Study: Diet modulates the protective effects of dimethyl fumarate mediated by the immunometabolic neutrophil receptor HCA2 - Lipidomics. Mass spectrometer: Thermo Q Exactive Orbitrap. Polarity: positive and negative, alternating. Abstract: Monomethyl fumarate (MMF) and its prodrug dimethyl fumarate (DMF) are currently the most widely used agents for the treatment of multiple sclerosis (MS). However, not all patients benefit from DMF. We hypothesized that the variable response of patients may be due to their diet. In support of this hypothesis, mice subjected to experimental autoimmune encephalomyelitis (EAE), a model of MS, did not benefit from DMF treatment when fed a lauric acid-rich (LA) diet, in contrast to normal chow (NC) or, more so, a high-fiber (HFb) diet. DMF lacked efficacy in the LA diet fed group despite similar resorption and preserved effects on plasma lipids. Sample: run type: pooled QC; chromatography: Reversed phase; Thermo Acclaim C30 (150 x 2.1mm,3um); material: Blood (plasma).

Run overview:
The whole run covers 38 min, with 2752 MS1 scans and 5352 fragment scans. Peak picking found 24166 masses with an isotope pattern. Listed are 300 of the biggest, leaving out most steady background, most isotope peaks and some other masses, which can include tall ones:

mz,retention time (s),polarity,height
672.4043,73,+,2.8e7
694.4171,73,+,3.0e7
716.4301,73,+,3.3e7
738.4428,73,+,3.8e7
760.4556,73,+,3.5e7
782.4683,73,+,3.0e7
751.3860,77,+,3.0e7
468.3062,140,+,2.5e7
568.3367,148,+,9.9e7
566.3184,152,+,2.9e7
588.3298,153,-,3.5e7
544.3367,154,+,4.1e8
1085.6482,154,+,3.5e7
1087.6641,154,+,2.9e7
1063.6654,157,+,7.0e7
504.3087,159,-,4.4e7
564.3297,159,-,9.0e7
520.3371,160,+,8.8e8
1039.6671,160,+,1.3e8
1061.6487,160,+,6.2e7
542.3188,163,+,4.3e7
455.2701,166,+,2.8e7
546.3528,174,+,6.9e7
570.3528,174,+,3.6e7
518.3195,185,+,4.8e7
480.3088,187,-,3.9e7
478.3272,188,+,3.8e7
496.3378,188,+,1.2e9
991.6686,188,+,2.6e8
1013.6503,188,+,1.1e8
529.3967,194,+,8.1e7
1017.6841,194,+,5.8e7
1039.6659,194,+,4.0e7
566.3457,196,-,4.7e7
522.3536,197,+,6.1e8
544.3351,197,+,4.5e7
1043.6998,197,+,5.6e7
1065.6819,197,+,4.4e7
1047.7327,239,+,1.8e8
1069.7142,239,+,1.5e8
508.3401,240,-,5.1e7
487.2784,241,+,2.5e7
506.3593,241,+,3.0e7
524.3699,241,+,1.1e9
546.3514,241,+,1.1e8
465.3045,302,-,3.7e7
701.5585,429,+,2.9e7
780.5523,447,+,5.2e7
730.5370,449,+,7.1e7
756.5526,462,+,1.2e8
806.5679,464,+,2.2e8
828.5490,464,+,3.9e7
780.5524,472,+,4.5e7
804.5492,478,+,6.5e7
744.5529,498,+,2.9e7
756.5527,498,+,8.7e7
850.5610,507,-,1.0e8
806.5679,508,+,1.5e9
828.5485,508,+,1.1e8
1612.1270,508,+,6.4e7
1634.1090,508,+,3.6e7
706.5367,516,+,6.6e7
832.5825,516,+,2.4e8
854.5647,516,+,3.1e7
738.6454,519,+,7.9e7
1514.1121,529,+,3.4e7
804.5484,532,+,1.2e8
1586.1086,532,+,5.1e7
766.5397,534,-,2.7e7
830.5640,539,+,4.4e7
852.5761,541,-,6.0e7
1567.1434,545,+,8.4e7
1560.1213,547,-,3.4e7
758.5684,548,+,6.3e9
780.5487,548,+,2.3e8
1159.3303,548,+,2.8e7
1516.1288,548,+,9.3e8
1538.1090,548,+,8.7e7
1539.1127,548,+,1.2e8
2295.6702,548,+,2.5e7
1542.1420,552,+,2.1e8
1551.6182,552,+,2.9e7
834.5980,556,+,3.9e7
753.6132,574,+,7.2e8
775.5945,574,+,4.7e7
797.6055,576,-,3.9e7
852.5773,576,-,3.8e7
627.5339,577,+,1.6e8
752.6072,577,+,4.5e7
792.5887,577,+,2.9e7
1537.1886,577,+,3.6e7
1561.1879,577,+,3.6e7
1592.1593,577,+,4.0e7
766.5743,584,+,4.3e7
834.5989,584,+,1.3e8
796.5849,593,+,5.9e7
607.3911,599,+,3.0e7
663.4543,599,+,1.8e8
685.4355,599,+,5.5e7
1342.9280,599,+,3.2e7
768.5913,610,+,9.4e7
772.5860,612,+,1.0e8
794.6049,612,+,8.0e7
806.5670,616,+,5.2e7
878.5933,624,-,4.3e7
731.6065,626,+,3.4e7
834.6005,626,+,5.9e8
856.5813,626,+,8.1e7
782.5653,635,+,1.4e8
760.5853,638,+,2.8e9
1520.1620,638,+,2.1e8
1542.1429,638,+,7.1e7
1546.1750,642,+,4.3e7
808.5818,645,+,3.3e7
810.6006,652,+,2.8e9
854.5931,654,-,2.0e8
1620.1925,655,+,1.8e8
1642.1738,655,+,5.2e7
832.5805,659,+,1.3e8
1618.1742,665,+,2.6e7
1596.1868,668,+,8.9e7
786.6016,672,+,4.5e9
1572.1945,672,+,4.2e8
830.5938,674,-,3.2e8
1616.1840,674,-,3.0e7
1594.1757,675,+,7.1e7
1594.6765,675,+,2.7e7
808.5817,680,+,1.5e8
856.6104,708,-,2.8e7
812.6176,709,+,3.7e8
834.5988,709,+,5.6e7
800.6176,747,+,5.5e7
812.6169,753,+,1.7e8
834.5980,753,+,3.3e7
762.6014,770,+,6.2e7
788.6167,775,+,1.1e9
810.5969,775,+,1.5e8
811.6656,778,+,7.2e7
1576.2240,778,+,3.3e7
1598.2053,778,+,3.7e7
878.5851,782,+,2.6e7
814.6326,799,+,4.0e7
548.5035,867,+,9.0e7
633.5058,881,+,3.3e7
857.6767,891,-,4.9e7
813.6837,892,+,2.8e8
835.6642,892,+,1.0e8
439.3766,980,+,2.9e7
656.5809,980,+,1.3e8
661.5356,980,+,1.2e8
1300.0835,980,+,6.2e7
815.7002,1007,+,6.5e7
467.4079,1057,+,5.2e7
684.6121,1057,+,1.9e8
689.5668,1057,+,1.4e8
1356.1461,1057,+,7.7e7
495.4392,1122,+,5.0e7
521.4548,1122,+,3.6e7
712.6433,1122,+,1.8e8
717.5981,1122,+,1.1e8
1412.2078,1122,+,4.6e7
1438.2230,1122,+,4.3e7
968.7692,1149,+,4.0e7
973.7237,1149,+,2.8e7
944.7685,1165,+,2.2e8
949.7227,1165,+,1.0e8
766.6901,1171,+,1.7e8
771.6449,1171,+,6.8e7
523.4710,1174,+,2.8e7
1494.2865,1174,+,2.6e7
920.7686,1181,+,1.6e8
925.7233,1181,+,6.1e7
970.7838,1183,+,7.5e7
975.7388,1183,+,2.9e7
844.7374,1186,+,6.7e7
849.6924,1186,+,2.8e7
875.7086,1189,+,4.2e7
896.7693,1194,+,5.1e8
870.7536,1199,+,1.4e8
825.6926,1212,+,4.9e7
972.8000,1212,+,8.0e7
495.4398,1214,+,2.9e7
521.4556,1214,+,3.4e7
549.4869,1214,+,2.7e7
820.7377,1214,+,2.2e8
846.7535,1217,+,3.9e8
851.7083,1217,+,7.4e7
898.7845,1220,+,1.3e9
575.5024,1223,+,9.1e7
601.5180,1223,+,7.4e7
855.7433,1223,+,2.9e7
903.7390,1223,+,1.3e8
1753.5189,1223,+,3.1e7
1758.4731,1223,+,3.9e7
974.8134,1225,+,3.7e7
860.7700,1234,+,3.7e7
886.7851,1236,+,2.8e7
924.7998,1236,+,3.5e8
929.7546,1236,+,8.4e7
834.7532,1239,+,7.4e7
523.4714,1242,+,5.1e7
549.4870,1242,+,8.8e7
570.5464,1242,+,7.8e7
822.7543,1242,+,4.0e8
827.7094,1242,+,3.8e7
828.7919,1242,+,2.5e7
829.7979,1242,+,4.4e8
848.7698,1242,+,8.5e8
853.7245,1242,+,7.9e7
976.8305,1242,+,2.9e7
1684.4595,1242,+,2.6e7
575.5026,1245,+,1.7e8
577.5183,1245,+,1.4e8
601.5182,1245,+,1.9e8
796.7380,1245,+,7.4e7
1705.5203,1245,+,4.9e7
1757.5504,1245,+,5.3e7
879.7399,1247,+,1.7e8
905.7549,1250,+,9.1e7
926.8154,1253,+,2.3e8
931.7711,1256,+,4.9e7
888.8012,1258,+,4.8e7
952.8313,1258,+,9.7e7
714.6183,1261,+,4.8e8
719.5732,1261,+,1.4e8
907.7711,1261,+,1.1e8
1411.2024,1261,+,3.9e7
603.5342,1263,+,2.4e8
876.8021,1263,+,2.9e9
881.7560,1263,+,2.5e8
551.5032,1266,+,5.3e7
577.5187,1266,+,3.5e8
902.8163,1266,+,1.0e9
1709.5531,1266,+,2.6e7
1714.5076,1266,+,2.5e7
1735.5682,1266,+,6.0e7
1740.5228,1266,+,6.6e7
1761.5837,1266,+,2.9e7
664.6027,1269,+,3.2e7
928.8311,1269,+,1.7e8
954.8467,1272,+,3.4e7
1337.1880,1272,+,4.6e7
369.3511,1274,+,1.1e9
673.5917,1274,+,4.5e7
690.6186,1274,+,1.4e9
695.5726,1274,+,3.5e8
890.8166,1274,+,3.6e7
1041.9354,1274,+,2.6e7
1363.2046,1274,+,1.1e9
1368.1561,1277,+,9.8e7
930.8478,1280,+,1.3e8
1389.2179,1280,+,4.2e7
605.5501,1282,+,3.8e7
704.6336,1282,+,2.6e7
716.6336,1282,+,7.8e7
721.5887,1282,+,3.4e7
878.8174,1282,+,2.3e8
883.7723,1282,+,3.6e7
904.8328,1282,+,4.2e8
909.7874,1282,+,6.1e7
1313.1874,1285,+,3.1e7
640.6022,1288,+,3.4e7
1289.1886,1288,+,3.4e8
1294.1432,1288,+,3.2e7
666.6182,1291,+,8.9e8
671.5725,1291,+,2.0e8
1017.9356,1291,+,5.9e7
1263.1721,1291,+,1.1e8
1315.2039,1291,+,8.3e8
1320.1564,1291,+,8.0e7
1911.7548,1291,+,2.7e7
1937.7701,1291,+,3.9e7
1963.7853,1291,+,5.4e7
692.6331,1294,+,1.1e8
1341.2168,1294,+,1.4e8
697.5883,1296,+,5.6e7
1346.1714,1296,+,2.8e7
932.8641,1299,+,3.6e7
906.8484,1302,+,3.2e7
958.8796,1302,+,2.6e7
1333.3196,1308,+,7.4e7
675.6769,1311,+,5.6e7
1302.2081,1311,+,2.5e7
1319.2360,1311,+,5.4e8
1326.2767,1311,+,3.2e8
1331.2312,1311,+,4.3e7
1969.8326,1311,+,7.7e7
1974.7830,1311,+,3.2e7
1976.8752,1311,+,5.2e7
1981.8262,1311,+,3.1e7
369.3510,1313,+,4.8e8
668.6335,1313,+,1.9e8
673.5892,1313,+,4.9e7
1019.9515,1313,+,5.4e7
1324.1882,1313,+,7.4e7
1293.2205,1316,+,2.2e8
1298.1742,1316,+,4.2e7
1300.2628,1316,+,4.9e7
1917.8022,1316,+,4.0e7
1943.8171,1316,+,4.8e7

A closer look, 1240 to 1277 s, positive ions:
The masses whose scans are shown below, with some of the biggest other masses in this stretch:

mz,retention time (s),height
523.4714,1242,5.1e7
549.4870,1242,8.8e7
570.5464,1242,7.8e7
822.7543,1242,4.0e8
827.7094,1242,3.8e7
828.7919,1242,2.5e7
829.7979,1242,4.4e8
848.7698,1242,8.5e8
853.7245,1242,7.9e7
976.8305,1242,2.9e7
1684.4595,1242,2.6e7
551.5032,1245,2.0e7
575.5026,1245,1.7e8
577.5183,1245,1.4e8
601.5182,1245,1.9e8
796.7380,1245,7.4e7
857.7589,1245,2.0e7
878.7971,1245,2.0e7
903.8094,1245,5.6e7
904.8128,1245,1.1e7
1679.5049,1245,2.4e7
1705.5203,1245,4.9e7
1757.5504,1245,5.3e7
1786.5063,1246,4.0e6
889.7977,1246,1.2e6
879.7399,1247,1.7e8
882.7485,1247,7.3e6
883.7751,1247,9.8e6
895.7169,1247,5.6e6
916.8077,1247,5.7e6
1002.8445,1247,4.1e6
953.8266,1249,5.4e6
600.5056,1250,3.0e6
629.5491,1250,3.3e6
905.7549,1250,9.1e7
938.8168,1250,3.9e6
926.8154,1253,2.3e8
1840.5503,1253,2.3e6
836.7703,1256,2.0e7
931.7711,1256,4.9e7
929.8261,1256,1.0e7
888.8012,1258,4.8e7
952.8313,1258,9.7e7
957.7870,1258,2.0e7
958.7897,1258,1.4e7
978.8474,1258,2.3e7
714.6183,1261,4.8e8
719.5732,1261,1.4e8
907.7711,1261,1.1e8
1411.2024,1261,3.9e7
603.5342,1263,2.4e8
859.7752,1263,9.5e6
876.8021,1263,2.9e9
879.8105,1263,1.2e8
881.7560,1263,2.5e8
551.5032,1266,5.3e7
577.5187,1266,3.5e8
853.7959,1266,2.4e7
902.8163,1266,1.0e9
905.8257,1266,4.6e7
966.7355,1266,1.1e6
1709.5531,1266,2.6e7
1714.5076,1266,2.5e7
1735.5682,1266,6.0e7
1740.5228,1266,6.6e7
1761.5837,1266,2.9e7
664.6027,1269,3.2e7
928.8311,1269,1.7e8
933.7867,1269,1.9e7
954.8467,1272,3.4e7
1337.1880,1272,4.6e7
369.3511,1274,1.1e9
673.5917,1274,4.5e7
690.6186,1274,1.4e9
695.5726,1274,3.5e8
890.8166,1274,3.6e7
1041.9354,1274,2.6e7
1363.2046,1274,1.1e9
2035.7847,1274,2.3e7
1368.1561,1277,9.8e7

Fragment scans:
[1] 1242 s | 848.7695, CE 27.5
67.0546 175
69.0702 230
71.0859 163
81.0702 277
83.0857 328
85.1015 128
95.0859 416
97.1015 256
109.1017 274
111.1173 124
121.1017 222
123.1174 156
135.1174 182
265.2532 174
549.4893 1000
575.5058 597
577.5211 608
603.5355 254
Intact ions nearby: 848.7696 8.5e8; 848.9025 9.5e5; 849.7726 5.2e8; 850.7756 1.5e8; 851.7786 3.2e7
Level 3: TG 50:2 | C53H98O6 | [M+NH4]+. Only the total of carbons and double bonds is known.

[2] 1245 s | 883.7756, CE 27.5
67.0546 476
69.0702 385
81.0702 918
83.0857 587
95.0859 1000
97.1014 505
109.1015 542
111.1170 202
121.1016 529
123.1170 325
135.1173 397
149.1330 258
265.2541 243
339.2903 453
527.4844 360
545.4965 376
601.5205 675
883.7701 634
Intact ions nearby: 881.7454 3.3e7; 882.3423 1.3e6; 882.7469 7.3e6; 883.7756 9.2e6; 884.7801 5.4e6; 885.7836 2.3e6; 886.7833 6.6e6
Likely formula C57H102O6 ([M+H]+, ion C57H103O6+). Likely class: Glycerolipids. This scan alone may not settle the call.

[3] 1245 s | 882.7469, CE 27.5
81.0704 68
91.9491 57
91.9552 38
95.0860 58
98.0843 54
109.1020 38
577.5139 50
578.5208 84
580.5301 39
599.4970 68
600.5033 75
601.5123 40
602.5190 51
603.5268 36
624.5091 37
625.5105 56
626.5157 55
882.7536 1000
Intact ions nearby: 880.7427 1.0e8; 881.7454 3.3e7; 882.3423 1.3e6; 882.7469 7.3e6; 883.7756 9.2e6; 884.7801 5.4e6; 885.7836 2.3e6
Ion formula probably C54H101NNaO6+. This ion alone may not settle the call.

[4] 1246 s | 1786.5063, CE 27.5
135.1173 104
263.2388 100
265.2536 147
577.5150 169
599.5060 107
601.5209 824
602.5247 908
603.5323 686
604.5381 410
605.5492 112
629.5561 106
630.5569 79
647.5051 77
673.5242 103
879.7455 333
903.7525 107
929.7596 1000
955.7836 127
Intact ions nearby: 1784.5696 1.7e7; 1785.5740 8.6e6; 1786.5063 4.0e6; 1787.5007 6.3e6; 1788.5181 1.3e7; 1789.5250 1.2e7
Ion formula probably C116H201O12+. This ion alone may not settle the call. Some main peaks are unassigned, so the spectrum may be mixed.

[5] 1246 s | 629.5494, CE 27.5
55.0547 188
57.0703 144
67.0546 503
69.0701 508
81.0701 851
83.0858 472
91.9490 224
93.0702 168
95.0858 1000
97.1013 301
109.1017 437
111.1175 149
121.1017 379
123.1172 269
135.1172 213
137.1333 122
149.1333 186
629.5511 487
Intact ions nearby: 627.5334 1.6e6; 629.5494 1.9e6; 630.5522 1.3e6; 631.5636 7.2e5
Fragment formulas: 95.0858 C7H11+, 81.0701 C6H9+. Ion formula probably C41H73O4+.

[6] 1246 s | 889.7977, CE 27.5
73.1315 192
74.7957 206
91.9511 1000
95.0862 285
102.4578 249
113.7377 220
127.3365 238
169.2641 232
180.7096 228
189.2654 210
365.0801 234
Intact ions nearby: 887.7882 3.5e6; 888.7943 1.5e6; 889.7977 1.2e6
Ion formula probably C55H105N2O6+. This ion alone may not settle the call. Some main peaks are unassigned, so the spectrum may be mixed.

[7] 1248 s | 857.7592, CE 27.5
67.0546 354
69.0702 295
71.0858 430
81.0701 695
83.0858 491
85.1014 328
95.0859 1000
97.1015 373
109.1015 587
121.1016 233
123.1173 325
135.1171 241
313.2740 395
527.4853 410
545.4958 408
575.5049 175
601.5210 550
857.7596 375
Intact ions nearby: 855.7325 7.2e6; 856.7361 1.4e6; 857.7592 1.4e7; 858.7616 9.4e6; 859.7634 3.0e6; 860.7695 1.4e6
Fragment formulas: 95.0859 C7H11+, 81.0701 C6H9+. Likely formula C55H100O6 ([M+H]+, ion C55H101O6+).

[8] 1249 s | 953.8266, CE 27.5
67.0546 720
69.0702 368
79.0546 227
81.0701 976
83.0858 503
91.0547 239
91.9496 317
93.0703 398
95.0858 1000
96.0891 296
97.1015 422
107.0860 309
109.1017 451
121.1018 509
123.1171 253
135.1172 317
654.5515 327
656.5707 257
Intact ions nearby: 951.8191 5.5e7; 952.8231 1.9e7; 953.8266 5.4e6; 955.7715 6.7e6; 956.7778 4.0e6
Ion formula probably C60H109N2O6+. This ion alone may not settle the call.

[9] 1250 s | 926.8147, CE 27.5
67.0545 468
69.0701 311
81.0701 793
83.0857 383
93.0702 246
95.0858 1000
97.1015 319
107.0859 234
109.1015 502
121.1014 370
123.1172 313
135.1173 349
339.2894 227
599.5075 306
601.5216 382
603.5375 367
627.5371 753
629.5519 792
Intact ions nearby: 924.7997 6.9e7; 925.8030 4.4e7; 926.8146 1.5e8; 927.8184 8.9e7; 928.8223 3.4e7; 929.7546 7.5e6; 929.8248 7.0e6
Ion formula probably C59H106NO6+.

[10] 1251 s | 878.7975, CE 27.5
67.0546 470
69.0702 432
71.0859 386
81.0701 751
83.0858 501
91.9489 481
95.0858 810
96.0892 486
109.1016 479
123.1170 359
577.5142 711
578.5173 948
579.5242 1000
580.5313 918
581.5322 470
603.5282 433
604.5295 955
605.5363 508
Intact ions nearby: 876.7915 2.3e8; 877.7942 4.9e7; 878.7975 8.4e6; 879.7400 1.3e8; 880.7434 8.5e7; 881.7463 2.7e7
Small ions: 109.1016 C8H13+, 95.0858 C7H11+, 83.0858 C6H11+, 81.0701 C6H9+, 67.0546 C5H7+.

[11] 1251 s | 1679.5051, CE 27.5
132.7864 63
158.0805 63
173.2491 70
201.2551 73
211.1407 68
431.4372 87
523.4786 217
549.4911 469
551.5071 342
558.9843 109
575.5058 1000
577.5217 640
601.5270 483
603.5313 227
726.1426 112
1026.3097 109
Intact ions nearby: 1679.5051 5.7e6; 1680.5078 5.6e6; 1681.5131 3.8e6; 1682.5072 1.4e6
Appears at about the same time as scan 1, and together they fit one molecule, C53H98O6, as [M+NH4]+ there and [2M+NH4]+ here. That would make the ion C106H200NO12+.

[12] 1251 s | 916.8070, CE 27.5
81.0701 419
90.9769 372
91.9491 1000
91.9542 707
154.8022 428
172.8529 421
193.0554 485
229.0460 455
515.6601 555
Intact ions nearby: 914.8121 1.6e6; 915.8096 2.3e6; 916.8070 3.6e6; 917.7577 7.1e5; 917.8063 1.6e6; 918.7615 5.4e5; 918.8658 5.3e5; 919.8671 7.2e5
Ion formula probably C58H108NO6+. What was isolated is the M+2 isotope of that ion.

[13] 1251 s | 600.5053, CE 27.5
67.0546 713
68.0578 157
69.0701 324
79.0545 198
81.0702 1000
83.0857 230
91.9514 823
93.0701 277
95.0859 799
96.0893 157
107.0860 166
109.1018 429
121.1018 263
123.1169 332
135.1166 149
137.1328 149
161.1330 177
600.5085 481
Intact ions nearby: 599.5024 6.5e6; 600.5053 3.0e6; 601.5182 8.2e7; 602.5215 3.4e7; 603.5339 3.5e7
Elutes with scan 3, which has this ion among its fragments, so it may be a piece broken off in the ion source. Without that clue: Small ions: 123.1169 C9H15+, 109.1018 C8H13+, 95.0859 C7H11+, 81.0702 C6H9+, 67.0546 C5H7+.

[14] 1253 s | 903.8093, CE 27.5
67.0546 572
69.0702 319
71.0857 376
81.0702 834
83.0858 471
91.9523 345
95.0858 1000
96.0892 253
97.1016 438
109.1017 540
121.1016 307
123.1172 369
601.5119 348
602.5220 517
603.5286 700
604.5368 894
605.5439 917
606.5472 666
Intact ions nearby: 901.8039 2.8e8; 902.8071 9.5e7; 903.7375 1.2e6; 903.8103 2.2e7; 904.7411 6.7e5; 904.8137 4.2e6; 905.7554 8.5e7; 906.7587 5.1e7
The ion is C56H107N2O6+. This ion alone may not settle the call.

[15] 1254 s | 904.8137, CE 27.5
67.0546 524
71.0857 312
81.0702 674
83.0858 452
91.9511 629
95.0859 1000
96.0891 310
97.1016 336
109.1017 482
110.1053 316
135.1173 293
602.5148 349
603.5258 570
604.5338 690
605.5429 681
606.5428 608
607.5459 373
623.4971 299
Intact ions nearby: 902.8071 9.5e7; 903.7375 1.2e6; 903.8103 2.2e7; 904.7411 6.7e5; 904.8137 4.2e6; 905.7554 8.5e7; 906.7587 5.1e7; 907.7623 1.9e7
Small ions: 109.1017 C8H13+, 95.0859 C7H11+, 83.0858 C6H11+, 81.0702 C6H9+, 67.0546 C5H7+.

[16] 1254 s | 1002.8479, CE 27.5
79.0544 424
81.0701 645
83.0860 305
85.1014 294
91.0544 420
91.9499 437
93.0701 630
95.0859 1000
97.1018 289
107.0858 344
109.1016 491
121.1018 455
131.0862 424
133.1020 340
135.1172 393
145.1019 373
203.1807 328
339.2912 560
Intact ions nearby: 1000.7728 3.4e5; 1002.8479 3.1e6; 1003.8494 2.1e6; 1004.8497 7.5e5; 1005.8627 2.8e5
Ion formula probably C65H112NO6+.

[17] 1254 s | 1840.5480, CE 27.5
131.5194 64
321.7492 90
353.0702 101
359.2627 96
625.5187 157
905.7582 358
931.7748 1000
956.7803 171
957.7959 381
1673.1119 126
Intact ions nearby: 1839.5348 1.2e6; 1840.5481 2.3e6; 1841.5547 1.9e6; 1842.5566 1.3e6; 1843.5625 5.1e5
The ion is C118H208NaO12+. This ion alone may not settle the call. Some main peaks are unassigned, so the spectrum may be mixed.

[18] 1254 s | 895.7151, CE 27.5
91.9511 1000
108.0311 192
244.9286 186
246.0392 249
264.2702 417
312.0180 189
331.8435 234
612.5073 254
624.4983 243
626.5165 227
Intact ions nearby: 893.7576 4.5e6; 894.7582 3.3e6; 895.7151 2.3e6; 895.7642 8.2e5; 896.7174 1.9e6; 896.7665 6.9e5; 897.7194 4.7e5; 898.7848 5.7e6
Elutes with scan 7, and the two masses fit one molecule, C55H100O6, as [M+H]+ there and [M+K]+ here. The ion is then C55H100KO6+.

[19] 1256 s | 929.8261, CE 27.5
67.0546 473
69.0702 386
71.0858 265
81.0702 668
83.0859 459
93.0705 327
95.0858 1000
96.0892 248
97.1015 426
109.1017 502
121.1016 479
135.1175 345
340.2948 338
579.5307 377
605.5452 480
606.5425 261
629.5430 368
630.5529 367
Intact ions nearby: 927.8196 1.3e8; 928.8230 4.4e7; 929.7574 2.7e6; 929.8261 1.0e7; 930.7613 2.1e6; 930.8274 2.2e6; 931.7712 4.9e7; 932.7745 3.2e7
The ion is C58H109N2O6+. This ion alone may not settle the call.

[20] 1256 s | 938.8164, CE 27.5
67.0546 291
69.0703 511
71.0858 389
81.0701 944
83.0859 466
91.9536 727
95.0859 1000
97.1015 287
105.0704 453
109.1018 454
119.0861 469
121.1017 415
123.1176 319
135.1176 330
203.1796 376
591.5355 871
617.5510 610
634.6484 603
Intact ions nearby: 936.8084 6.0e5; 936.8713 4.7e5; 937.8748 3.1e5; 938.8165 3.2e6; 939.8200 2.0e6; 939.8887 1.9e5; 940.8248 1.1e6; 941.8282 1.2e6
Assigned ions: 591.5355 C38H71O4+, 95.0859 C7H11+, 81.0701 C6H9+. The ion is C60H108NO6+.

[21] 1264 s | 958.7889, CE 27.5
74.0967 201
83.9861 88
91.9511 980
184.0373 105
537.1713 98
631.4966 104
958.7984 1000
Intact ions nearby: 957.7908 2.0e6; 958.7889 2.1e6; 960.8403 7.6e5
Ion formula probably C61H106NaO6+. What was isolated is the M+1 isotope of that ion.

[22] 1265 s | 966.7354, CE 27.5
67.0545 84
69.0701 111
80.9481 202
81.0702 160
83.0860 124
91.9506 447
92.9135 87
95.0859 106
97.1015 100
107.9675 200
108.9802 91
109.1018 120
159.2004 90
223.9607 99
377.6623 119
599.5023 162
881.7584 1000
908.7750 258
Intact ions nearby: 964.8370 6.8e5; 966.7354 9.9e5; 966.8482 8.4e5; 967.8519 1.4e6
Small ions: 109.1018 C8H13+, 95.0859 C7H11+, 83.0860 C6H11+, 81.0702 C6H9+, 69.0701 C5H9+.

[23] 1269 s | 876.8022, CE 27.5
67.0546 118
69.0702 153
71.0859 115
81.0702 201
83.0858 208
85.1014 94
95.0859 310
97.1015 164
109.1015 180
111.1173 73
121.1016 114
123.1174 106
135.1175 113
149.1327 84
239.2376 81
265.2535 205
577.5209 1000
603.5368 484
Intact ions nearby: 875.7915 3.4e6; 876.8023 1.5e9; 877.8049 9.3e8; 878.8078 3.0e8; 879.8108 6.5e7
Peaks explained: 603.5368 C39H71O4+, 577.5209 C37H69O4+, 95.0859 C7H11+. triacylglycerol; TG 52:2; C55H102O6; [M+NH4]+. Sum composition; the individual chains are not resolved.

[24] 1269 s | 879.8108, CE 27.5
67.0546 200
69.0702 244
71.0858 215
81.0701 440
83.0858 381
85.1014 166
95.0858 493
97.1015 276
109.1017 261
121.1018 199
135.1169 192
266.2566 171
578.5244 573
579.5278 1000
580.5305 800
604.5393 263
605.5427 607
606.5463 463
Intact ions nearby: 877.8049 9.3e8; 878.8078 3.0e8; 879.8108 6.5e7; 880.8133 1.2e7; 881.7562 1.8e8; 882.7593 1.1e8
The ion is C54H107N2O6+. This ion alone may not settle the call.

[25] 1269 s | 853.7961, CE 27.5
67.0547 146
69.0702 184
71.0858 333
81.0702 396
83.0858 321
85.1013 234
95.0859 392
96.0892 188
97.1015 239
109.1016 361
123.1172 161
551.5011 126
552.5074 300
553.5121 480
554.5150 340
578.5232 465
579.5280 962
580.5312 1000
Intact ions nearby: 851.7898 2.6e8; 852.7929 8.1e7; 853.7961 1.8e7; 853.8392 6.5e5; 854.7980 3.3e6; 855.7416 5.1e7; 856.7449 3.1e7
The ion is C52H105N2O6+. This ion alone may not settle the call.

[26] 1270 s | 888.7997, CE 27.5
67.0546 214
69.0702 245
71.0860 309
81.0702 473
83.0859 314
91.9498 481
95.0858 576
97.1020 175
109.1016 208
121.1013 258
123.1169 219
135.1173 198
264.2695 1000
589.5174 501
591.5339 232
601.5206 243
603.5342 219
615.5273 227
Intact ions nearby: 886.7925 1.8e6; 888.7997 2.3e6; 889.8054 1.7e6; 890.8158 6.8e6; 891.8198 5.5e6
The ion is C56H106NO6+. Likely class: Glycerolipids.

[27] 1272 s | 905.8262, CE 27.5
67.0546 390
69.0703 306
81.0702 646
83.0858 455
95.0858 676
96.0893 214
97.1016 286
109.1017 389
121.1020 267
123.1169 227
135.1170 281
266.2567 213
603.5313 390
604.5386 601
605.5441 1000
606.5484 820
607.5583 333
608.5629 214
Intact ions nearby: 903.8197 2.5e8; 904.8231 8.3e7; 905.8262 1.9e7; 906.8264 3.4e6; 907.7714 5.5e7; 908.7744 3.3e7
The ion is C56H109N2O6+. This ion alone may not settle the call.

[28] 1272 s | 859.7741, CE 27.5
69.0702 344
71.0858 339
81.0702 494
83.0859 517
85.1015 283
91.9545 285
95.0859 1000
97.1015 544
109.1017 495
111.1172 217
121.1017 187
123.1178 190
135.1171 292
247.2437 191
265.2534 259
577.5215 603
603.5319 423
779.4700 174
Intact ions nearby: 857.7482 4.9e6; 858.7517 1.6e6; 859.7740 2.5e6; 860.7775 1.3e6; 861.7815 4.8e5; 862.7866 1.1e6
Comes out with scan 23, and the two masses fit one molecule, C55H102O6, as [M+NH4]+ there and [M+H]+ here. So this ion is probably C55H103O6+.

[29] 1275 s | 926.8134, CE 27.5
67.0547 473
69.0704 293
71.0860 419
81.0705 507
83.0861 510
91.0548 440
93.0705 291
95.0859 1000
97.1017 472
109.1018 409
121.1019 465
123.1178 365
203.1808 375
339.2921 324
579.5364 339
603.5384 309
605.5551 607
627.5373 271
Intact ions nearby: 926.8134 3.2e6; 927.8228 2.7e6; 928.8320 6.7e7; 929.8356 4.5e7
Peaks explained: 95.0859 C7H11+, 83.0861 C6H11+. The ion is C59H108NO6+. Likely class: Glycerolipids.

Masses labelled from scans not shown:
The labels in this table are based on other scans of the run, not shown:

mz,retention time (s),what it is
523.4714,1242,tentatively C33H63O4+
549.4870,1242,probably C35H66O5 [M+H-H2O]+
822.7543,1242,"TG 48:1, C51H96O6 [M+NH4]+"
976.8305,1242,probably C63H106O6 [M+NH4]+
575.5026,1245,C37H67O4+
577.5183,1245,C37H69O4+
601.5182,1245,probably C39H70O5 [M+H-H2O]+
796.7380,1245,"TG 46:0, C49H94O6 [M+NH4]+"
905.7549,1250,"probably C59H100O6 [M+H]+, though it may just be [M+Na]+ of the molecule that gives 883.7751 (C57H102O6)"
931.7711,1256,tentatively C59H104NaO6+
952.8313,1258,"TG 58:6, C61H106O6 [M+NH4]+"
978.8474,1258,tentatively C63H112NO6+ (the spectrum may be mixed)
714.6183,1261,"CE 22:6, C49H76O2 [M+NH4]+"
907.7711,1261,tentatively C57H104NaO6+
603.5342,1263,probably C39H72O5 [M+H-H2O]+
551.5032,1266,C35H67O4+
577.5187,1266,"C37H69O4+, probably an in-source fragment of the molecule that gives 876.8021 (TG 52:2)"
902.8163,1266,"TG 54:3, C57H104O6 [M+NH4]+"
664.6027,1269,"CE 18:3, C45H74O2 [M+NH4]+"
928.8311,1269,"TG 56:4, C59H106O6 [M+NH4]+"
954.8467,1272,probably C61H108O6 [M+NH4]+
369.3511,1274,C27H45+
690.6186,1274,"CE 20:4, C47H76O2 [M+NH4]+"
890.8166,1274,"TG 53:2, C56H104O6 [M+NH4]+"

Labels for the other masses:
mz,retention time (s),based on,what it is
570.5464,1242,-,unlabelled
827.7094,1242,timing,probably [M+Na]+ of the molecule that gives 822.7543 (TG 48:1)
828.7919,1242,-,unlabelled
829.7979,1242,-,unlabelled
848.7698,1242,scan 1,"TG 50:2, C53H98O6 [M+NH4]+"
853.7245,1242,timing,probably [M+Na]+ of the molecule that gives 848.7698 (TG 50:2)
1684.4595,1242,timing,probably [2M+Na]+ of the molecule that gives 848.7698 (TG 50:2)
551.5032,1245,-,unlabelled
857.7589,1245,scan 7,probably C55H100O6 [M+H]+
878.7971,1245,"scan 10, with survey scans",probably an isotope peak of 874.7856
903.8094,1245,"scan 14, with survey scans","probably an isotope peak of 900.8001, and not the ion that its scan alone suggests"
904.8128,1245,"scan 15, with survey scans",probably an isotope peak of 900.8001
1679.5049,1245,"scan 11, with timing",probably [2M+NH4]+ of the molecule that gives 848.7698 (TG 50:2)
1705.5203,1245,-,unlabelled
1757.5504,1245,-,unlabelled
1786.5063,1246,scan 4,tentatively C116H201O12+ (the spectrum may be mixed)
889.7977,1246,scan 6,tentatively C55H105N2O6+ (the spectrum may be mixed)
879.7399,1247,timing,probably [M+Na]+ of the molecule that gives 857.7589 (C55H100O6)
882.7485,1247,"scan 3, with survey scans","probably an isotope peak of 879.7399, and not the ion that its scan alone suggests"
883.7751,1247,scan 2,probably C57H102O6 [M+H]+
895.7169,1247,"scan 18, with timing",probably [M+K]+ of the molecule that gives 857.7589 (C55H100O6)
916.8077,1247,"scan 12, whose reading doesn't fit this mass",unlabelled
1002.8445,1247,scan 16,tentatively C65H112NO6+
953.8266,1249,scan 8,tentatively C60H109N2O6+
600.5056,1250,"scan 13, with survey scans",probably an isotope peak of 599.5024
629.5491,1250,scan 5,tentatively C41H73O4+
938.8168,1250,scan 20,C60H108NO6+
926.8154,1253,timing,probably [M+NH4]+ of the molecule that gives 931.7711 (tentatively C59H104O6)
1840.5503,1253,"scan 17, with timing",probably [2M+Na]+ of the molecule that gives 931.7711 (tentatively C59H104O6)
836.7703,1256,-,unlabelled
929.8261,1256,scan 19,probably C58H109N2O6+
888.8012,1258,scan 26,C56H106NO6+
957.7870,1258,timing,probably [M+Na]+ of the molecule that gives 952.8313 (TG 58:6)
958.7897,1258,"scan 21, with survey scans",probably an isotope peak of 957.7870
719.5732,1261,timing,probably [M+Na]+ of the molecule that gives 714.6183 (CE 22:6)
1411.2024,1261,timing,probably [2M+NH4]+ of the molecule that gives 714.6183 (CE 22:6)
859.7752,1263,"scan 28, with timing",probably [M+H]+ of the molecule that gives 876.8021 (TG 52:2)
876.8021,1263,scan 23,"TG 52:2, C55H102O6 [M+NH4]+"
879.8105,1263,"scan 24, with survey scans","probably an isotope peak of 876.8021, and not the ion that its scan alone suggests"
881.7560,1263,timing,probably [M+Na]+ of the molecule that gives 876.8021 (TG 52:2)
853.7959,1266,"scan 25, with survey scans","probably an isotope peak of 850.7864, and not the ion that its scan alone suggests"
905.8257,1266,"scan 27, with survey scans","probably an isotope peak of 902.8163, and not the ion that its scan alone suggests"
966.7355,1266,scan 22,unlabelled
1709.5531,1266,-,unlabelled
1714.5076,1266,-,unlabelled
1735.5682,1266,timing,probably [2M+NH4]+ of the molecule that gives 876.8021 (TG 52:2)
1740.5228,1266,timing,probably [2M+Na]+ of the molecule that gives 876.8021 (TG 52:2)
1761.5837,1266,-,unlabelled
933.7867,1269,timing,probably [M+Na]+ of the molecule that gives 928.8311 (TG 56:4)
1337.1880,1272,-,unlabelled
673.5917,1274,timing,probably [M+H]+ of the molecule that gives 690.6186 (CE 20:4)
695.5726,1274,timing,probably [M+Na]+ of the molecule that gives 690.6186 (CE 20:4)
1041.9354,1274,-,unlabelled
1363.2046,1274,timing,probably [2M+NH4]+ of the molecule that gives 690.6186 (CE 20:4)
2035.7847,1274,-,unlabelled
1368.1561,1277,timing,probably [2M+Na]+ of the molecule that gives 690.6186 (CE 20:4)

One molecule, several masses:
- At 1242 s, 4 masses probably come from one molecule, TG 50:2 (C53H98O6): 848.7698 [M+NH4]+, 853.7245 [M+Na]+, 1684.4595 [2M+Na]+ and 1679.5049 [2M+NH4]+.
- At 1242 s, 2 masses probably come from one molecule, TG 48:1 (C51H96O6): 822.7543 [M+NH4]+ and 827.7094 [M+Na]+.
- At 1245 s, 3 masses probably come from one molecule, C55H100O6: 857.7589 [M+H]+, 879.7399 [M+Na]+ and 895.7169 [M+K]+.
- At 1256 s, 3 masses probably come from one molecule, C59H104O6: 931.7711 [M+Na]+, 926.8154 [M+NH4]+ and 1840.5503 [2M+Na]+.
- At 1258 s, 2 masses probably come from one molecule, TG 58:6 (C61H106O6): 952.8313 [M+NH4]+ and 957.7870 [M+Na]+.
- At 1261 s, 3 masses probably come from one molecule, CE 22:6 (C49H76O2): 714.6183 [M+NH4]+, 719.5732 [M+Na]+ and 1411.2024 [2M+NH4]+.
- At 1263 s, 6 masses probably come from one molecule, TG 52:2 (C55H102O6): 876.8021 [M+NH4]+, 859.7752 [M+H]+, 881.7560 [M+Na]+, 1740.5228 [2M+Na]+, 1735.5682 [2M+NH4]+ and 577.5187 fragment.
- At 1269 s, 2 masses probably come from one molecule, TG 56:4 (C59H106O6): 928.8311 [M+NH4]+ and 933.7867 [M+Na]+.
- At 1274 s, 5 masses probably come from one molecule, CE 20:4 (C47H76O2): 690.6186 [M+NH4]+, 673.5917 [M+H]+, 695.5726 [M+Na]+, 1368.1561 [2M+Na]+ and 1363.2046 [2M+NH4]+.